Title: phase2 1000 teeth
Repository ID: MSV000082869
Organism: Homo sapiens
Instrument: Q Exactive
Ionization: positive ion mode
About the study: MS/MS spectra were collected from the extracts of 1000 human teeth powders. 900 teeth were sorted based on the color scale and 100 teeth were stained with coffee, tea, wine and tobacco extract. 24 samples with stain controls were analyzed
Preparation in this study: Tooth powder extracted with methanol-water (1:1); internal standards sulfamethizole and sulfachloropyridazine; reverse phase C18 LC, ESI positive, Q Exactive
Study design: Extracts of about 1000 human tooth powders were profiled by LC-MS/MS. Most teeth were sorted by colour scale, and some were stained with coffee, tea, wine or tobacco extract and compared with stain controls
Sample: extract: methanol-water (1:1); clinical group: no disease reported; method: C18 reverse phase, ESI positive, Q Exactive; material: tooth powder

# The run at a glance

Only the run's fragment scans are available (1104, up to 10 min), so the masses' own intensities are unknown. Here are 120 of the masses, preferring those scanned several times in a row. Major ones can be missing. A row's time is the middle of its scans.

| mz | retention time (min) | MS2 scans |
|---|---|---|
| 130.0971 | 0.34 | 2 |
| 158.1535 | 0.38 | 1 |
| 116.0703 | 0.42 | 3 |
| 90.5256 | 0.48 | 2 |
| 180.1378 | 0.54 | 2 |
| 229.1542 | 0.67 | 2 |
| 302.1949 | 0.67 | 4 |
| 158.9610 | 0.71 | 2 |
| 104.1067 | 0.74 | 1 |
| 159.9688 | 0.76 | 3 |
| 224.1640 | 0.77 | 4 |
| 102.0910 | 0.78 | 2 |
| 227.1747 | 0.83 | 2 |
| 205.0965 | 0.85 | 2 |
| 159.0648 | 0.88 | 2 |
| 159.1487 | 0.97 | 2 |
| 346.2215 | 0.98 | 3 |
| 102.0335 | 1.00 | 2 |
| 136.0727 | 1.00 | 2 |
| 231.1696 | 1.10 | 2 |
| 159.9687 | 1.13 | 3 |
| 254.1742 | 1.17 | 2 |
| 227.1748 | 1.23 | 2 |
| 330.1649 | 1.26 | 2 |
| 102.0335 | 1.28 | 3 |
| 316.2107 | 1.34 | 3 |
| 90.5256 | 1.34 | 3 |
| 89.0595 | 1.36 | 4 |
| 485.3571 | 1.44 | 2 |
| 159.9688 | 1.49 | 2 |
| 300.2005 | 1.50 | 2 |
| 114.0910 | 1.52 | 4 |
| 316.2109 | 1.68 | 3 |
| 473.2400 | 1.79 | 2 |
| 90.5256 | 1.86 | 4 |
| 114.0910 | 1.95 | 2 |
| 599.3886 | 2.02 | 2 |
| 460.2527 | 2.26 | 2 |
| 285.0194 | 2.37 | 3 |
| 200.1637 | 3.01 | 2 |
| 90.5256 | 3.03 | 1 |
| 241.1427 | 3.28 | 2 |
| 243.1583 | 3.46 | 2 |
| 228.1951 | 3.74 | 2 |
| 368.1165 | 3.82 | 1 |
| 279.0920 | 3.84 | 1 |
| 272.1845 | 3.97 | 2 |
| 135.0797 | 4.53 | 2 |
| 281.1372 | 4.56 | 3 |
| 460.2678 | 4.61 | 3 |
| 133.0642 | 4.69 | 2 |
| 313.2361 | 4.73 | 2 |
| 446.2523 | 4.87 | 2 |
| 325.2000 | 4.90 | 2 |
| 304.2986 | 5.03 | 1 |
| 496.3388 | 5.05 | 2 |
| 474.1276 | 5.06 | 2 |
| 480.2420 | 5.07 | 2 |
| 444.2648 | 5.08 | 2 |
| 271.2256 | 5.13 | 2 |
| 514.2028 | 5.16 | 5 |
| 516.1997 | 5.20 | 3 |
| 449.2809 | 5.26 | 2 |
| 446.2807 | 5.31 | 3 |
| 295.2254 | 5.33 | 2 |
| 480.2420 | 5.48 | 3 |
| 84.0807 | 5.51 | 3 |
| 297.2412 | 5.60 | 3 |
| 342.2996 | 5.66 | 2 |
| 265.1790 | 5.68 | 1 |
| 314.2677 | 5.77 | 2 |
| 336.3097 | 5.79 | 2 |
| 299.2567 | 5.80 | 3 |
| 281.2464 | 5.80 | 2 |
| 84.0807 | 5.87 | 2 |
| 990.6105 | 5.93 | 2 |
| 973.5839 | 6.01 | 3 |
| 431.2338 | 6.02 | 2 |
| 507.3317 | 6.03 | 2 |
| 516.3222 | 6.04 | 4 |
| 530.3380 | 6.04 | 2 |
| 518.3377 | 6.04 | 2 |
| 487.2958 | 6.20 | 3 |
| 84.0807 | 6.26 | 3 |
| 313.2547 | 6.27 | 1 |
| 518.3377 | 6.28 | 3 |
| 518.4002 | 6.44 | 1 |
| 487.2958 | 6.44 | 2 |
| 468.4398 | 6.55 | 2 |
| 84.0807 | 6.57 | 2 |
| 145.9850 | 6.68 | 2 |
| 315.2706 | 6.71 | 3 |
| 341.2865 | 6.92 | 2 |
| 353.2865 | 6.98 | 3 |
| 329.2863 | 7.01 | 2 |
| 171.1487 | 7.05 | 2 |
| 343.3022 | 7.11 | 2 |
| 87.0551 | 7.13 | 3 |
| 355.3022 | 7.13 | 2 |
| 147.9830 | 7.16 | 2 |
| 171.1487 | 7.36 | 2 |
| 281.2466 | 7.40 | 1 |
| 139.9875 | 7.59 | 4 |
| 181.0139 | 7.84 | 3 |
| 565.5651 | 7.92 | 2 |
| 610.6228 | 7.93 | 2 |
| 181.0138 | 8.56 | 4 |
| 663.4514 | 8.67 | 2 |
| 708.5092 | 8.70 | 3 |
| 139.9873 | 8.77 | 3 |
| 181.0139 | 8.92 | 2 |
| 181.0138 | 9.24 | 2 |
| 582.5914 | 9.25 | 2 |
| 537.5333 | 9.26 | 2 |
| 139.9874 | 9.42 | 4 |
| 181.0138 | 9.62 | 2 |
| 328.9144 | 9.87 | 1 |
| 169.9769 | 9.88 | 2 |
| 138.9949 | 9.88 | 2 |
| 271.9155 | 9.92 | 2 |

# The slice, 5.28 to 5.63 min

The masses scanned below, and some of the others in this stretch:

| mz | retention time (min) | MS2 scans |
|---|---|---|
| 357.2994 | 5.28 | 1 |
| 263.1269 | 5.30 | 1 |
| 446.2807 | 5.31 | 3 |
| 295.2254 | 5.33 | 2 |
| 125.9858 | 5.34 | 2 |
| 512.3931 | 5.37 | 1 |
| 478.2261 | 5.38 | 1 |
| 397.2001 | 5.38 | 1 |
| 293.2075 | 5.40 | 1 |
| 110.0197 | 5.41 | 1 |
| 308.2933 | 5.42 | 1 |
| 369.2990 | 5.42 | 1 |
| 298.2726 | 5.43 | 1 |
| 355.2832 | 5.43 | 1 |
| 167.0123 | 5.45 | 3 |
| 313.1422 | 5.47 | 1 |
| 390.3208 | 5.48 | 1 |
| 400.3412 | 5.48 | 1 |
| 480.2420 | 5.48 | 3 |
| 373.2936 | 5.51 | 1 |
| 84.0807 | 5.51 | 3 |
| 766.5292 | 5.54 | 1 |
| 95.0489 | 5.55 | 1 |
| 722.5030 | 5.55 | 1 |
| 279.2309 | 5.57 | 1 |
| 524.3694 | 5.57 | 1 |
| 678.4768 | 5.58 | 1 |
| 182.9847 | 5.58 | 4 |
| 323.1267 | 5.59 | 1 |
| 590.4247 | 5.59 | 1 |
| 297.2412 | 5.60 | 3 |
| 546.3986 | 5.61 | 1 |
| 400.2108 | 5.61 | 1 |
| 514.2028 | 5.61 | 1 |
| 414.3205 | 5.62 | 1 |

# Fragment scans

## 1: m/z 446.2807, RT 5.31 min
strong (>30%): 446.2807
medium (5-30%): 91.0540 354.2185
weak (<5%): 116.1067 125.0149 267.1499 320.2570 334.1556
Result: [M]+ of C27H41ClNO2; best candidate, uncertain: Strepthonium A, CC(C)(C)CC(C)(C)c1ccc(OCCOCC[N+](C)(C)Cc2ccccc2)c(Cl)c1. Class: Benzene and substituted derivatives.
Candidates for C27H41ClNO2 [M]+, with the chance of each:
- Strepthonium A, CC(C)(C)CC(C)(C)c1ccc(OCCOCC[N+](C)(C)Cc2ccccc2)c(Cl)c1 0.65
- other 0.35
Assigned peaks:
- 446.2807 = C27H41ClNO2+ (precursor)
- 354.2185 = C20H33ClNO2+ (C7H8 lost)
- 320.2570 = C20H34NO2+
- 267.1499 = C16H24ClO+
- 125.0149 = C7H6Cl+
- 91.0540 = C7H7+

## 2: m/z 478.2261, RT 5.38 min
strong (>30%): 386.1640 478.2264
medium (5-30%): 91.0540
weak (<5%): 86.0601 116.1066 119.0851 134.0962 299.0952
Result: Tentative composition C34H28N3+.
Candidates for C34H27N3 [M+H]+, with the chance of each:
- Nc1c2c(nc3c1c(-c1ccccc1)c(-c1ccccc1)n3Cc1ccccc1)-c1ccccc1CC2 0.10
- other 0.90
Assigned peaks:
- 478.2264 = C34H28N3+ (precursor)
- 386.1640 = C27H20N3+ (C7H8 lost)
- 119.0851 = C9H11+
- 91.0540 = C7H7+

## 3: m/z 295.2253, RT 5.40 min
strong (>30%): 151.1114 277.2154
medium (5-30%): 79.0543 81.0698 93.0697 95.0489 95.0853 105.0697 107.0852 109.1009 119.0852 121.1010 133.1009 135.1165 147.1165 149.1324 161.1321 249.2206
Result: A weak lead: FA 18:3;O, C18H30O3, [M+H]+.
Assigned peaks:
- 277.2154 = C18H29O2+ (H2O lost)
- 249.2206 = C17H29O+ (CH2O2 lost)
- 161.1321 = C12H17+
- 151.1114 = C10H15O+
- 149.1324 = C11H17+
- 147.1165 = C11H15+
- 135.1165 = C10H15+
- 133.1009 = C10H13+
- 121.1010 = C9H13+
- 119.0852 = C9H11+
- 109.1009 = C8H13+
- 107.0852 = C8H11+
- 105.0697 = C8H9+
- 95.0853 = C7H11+
- 95.0489 = C6H7O+
- 93.0697 = C7H9+
- 81.0698 = C6H9+
- 79.0543 = C6H7+

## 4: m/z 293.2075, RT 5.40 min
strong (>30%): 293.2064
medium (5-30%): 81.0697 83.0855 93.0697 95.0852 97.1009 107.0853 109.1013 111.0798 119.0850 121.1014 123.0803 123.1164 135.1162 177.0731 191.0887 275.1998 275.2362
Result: Fragments with one fitting formula: 123.1164 C9H15+, 109.1013 C8H13+, 97.1009 C7H13+, 95.0852 C7H11+, 93.0697 C7H9+, 83.0855 C6H11+, 81.0697 C6H9+. Formula candidates: C16H30NaO3+, score 0.13. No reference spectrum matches. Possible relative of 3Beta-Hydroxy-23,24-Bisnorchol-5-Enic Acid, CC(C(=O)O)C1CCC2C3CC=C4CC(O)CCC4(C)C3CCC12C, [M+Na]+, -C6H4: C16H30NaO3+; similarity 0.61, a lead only.

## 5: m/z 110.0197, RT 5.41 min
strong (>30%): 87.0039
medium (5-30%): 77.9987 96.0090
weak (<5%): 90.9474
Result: Likely inorganic or metal-containing ion. A better scan would help confirm this.

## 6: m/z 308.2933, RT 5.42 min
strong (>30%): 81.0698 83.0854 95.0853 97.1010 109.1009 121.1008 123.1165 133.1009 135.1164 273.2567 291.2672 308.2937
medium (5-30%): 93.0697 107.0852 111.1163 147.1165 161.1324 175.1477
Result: A weak lead: FA 20:2 amide, C20H37NO, [M+H]+.
Assigned peaks:
- 308.2937 = C20H38NO+ (precursor)
- 291.2672 = C20H35O+ (NH3 lost)
- 273.2567 = C20H33+ (H2O + NH3 lost)
- 161.1324 = C12H17+
- 147.1165 = C11H15+
- 135.1164 = C10H15+
- 133.1009 = C10H13+
- 123.1165 = C9H15+
- 121.1008 = C9H13+
- 111.1163 = C8H15+
- 109.1009 = C8H13+
- 107.0852 = C8H11+
- 97.1010 = C7H13+
- 95.0853 = C7H11+
- 93.0697 = C7H9+
- 83.0854 = C6H11+
- 81.0698 = C6H9+

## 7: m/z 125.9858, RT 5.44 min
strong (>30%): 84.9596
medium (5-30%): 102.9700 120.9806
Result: Reads as calcium adduct ion (CaC3H4NO2+).

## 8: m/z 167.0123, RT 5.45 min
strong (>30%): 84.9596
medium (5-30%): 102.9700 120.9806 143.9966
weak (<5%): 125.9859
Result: Likely inorganic or metal-containing ion.

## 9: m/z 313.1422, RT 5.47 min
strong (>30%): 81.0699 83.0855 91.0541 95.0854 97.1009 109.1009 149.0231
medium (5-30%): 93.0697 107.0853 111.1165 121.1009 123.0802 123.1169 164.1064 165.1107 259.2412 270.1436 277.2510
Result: Tentative composition C19H21O4+.
Assigned peaks:
- 149.0231 = C8H5O3+
- 123.1169 = C9H15+
- 123.0802 = C8H11O+
- 121.1009 = C9H13+
- 111.1165 = C8H15+
- 109.1009 = C8H13+
- 107.0853 = C8H11+
- 97.1009 = C7H13+
- 95.0854 = C7H11+
- 93.0697 = C7H9+
- 91.0541 = C7H7+
- 83.0855 = C6H11+
- 81.0699 = C6H9+

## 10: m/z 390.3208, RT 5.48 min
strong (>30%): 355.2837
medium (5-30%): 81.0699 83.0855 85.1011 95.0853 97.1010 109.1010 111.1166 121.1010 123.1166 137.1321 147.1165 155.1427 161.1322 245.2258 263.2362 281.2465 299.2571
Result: Likely the lipid MG 18:1;O (C21H40O5, [M+NH4]+).
Assigned peaks:
- 355.2837 = C21H39O4+ (H2O + NH3 lost)
- 299.2571 = C18H35O3+ (C3H9NO2 lost)
- 281.2465 = C18H33O2+
- 263.2362 = C18H31O+
- 245.2258 = C18H29+
- 161.1322 = C12H17+
- 155.1427 = C10H19O+
- 147.1165 = C11H15+
- 137.1321 = C10H17+
- 123.1166 = C9H15+
- 121.1010 = C9H13+
- 111.1166 = C8H15+
- 109.1010 = C8H13+
- 97.1010 = C7H13+
- 95.0853 = C7H11+
- 85.1011 = C6H13+
- 83.0855 = C6H11+
- 81.0699 = C6H9+

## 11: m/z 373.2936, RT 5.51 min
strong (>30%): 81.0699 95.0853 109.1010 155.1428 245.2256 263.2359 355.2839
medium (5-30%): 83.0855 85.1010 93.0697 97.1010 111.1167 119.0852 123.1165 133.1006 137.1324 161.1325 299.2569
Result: Comes out with scan 10, and together they fit one molecule, C21H40O5, as [M+NH4]+ there and [M+H]+ here. A weak lead: MG 18:1;O, C21H40O5, [M+H]+.
Assigned peaks:
- 355.2839 = C21H39O4+ (H2O lost)
- 299.2569 = C18H35O3+ (C3H6O2 lost)
- 263.2359 = C18H31O+
- 245.2256 = C18H29+
- 161.1325 = C12H17+
- 155.1428 = C10H19O+
- 137.1324 = C10H17+
- 133.1006 = C10H13+
- 123.1165 = C9H15+
- 119.0852 = C9H11+
- 111.1167 = C8H15+
- 109.1010 = C8H13+
- 97.1010 = C7H13+
- 95.0853 = C7H11+
- 93.0697 = C7H9+
- 85.1010 = C6H13+
- 83.0855 = C6H11+
- 81.0699 = C6H9+

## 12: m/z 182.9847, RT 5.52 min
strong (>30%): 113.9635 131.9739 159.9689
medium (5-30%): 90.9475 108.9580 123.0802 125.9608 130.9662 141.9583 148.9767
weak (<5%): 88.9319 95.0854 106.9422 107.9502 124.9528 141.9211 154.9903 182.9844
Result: Likely inorganic or metal-containing ion.

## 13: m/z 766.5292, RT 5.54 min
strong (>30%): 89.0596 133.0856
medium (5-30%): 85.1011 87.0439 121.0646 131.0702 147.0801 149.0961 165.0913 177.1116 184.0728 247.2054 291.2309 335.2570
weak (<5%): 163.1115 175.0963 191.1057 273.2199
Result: Tentatively CCCCCCCCCc1ccc(OCCOCCOCCOCCOCCOCCOCCOCCOCCOCCOCCOCCO)cc1 or a related isomer (C39H72O13, [M+NH4]+).
Candidates for C39H72O13 [M+NH4]+, with the chance of each:
- CCCCCCCCCc1ccc(OCCOCCOCCOCCOCCOCCOCCOCCOCCOCCOCCOCCO)cc1 0.33
- CCCCCCC(C)(C)c1ccc(OCCOCCOCCOCCOCCOCCOCCOCCOCCOCCOCCOCCO)cc1 0.04
- other 0.63
Assigned peaks:
- 335.2570 = C21H35O3+
- 291.2309 = C19H31O2+
- 273.2199 = C19H29O+
- 247.2054 = C17H27O+
- 191.1057 = C12H15O2+
- 177.1116 = C8H17O4+
- 175.0963 = C8H15O4+
- 165.0913 = C10H13O2+
- 163.1115 = C11H15O+
- 149.0961 = C10H13O+
- 147.0801 = C10H11O+
- 133.0856 = C6H13O3+
- 131.0702 = C6H11O3+
- 121.0646 = C8H9O+
- 89.0596 = C4H9O2+
- 87.0439 = C4H7O2+
- 85.1011 = C6H13+

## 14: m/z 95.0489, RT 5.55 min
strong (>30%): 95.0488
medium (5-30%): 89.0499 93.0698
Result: Tentative composition C6H7O+. May be an in-source fragment.

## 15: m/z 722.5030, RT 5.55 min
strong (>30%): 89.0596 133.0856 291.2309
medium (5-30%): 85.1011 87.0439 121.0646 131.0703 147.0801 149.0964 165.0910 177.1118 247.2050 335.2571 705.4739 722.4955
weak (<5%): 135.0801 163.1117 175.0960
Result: Tentatively CCCCCCCCCc1ccc(OCCOCCOCCOCCOCCOCCOCCOCCOCCOCCOCCO)cc1 or a related isomer (C37H68O12, [M+NH4]+). Class: Phenol ethers.
Candidates for C37H68O12 [M+NH4]+, with the chance of each:
- CCCCCCCCCc1ccc(OCCOCCOCCOCCOCCOCCOCCOCCOCCOCCOCCO)cc1 0.37
- CCCCCCC(C)(C)c1ccc(OCCOCCOCCOCCOCCOCCOCCOCCOCCOCCOCCO)cc1 0.11
- CCC(C)CCC(CC)c1ccc(OCCOCCOCCOCCOCCOCCOCCOCCOCCOCCOCCO)cc1 0.06
- other 0.46
Assigned peaks:
- 722.4955 = C37H72NO12+ (precursor)
- 705.4739 = C37H69O12+ (NH3 lost)
- 335.2571 = C21H35O3+
- 291.2309 = C19H31O2+
- 247.2050 = C17H27O+
- 177.1118 = C8H17O4+
- 175.0960 = C8H15O4+
- 165.0910 = C10H13O2+
- 163.1117 = C11H15O+
- 149.0964 = C10H13O+
- 147.0801 = C10H11O+
- 135.0801 = C9H11O+
- 133.0856 = C6H13O3+
- 131.0703 = C6H11O3+
- 121.0646 = C8H9O+
- 89.0596 = C4H9O2+
- 87.0439 = C4H7O2+
- 85.1011 = C6H13+

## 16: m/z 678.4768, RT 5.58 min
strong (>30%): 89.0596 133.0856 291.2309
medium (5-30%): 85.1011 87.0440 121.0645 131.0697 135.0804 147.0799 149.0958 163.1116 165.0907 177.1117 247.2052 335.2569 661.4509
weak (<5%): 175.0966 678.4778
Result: Tentatively CCCCCCCCCc1ccc(OCCOCCOCCOCCOCCOCCOCCOCCOCCOCCO)cc1 or a related isomer (C35H64O11, [M+NH4]+). Class: Phenol ethers.
Candidates for C35H64O11 [M+NH4]+, with the chance of each:
- CCCCCCCCCc1ccc(OCCOCCOCCOCCOCCOCCOCCOCCOCCOCCO)cc1 0.18
- CCCCCCC(C)(C)c1ccc(OCCOCCOCCOCCOCCOCCOCCOCCOCCOCCO)cc1 0.14
- CC(C)CC(C)CC(C)c1ccc(OCCOCCOCCOCCOCCOCCOCCOCCOCCOCCO)cc1 0.06
- other 0.62
Assigned peaks:
- 678.4778 = C35H68NO11+ (precursor)
- 661.4509 = C35H65O11+ (NH3 lost)
- 335.2569 = C21H35O3+
- 291.2309 = C19H31O2+
- 247.2052 = C17H27O+
- 177.1117 = C8H17O4+
- 165.0907 = C10H13O2+
- 163.1116 = C11H15O+
- 149.0958 = C10H13O+
- 147.0799 = C10H11O+
- 135.0804 = C9H11O+
- 133.0856 = C6H13O3+
- 131.0697 = C6H11O3+
- 121.0645 = C8H9O+
- 89.0596 = C4H9O2+
- 87.0440 = C4H7O2+
- 85.1011 = C6H13+

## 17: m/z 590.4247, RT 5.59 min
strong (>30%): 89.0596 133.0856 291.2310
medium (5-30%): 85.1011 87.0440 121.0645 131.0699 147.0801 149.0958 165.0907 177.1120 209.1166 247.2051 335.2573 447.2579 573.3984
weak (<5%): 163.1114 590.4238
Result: Tentatively CCCCCCCCCc1ccc(OCCOCCOCCOCCOCCOCCOCCOCCO)cc1 or a related isomer (C31H56O9, [M+NH4]+). Class: Phenol ethers.
Candidates for C31H56O9 [M+NH4]+, with the chance of each:
- CCCCCCCCCc1ccc(OCCOCCOCCOCCOCCOCCOCCOCCO)cc1 0.30
- CCCCCCC(C)(C)c1ccc(OCCOCCOCCOCCOCCOCCOCCOCCO)cc1 0.20
- other 0.50
Assigned peaks:
- 590.4238 = C31H60NO9+ (precursor)
- 573.3984 = C31H57O9+ (NH3 lost)
- 447.2579 = C22H39O9+
- 291.2310 = C19H31O2+
- 247.2051 = C17H27O+
- 209.1166 = C12H17O3+
- 165.0907 = C10H13O2+
- 163.1114 = C11H15O+
- 149.0958 = C10H13O+
- 147.0801 = C10H11O+
- 131.0699 = C6H11O3+
- 121.0645 = C8H9O+
- 87.0440 = C4H7O2+
- 85.1011 = C6H13+

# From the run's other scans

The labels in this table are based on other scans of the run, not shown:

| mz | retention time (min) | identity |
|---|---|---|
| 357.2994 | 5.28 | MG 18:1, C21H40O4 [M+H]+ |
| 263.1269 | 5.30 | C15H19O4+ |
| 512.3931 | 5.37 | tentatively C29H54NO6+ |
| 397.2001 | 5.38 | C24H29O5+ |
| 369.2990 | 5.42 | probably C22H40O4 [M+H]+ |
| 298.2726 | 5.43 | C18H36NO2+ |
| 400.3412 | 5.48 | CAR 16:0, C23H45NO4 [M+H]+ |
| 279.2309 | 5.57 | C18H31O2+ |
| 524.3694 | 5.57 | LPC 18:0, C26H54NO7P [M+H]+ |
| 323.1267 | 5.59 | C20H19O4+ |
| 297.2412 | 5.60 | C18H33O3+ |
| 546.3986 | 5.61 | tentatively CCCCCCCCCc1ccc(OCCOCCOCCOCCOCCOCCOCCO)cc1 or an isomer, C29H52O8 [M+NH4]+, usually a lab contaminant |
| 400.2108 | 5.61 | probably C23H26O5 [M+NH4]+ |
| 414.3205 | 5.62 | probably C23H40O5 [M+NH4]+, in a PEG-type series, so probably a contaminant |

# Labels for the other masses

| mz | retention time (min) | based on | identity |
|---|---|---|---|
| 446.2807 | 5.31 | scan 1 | tentatively Strepthonium A, C27H41ClNO2 [M]+ |
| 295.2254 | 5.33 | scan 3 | tentatively FA 18:3;O, C18H30O3 [M+H]+ |
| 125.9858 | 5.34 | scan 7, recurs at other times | probably a calcium adduct ion (perhaps background, or a peak's tail) |
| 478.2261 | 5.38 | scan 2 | tentatively C34H28N3+ |
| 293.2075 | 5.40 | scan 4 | unknown |
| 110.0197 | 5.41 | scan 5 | probably an inorganic or metal-containing ion |
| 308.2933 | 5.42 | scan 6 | tentatively FA 20:2 amide, C20H37NO [M+H]+ |
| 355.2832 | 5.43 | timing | probably [M+H-H2O]+ of the molecule that gives 390.3208 (likely MG 18:1;O) |
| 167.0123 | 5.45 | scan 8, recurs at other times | probably an inorganic or metal-containing ion (perhaps background, or a peak's tail) |
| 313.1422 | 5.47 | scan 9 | tentatively C19H21O4+ |
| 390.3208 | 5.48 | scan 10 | likely MG 18:1;O, C21H40O5 [M+NH4]+ |
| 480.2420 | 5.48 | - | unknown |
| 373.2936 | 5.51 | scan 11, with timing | probably [M+H]+ of the molecule that gives 390.3208 (likely MG 18:1;O) |
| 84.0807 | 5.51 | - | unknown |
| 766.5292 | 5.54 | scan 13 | tentatively CCCCCCCCCc1ccc(OCCOCCOCCOCCOCCOCCOCCOCCOCCOCCOCCOCCO)cc1 or an isomer, C39H72O13 [M+NH4]+, usually a lab contaminant |
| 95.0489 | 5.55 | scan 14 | tentatively C6H7O+ |
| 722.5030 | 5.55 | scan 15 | tentatively CCCCCCCCCc1ccc(OCCOCCOCCOCCOCCOCCOCCOCCOCCOCCOCCO)cc1 or an isomer, C37H68O12 [M+NH4]+, usually a lab contaminant |
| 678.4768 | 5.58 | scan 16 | tentatively CCCCCCCCCc1ccc(OCCOCCOCCOCCOCCOCCOCCOCCOCCOCCO)cc1 or an isomer, C35H64O11 [M+NH4]+, usually a lab contaminant |
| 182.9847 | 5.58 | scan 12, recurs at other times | probably an inorganic or metal-containing ion (perhaps background, or a peak's tail) |
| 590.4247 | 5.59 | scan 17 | tentatively CCCCCCCCCc1ccc(OCCOCCOCCOCCOCCOCCOCCOCCO)cc1 or an isomer, C31H56O9 [M+NH4]+, usually a lab contaminant |
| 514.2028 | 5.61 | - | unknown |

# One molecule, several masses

- At 5.48 min, 3 masses probably come from one molecule, likely MG 18:1;O (C21H40O5): 390.3208 [M+NH4]+, 373.2936 [M+H]+ and 355.2832 [M+H-H2O]+.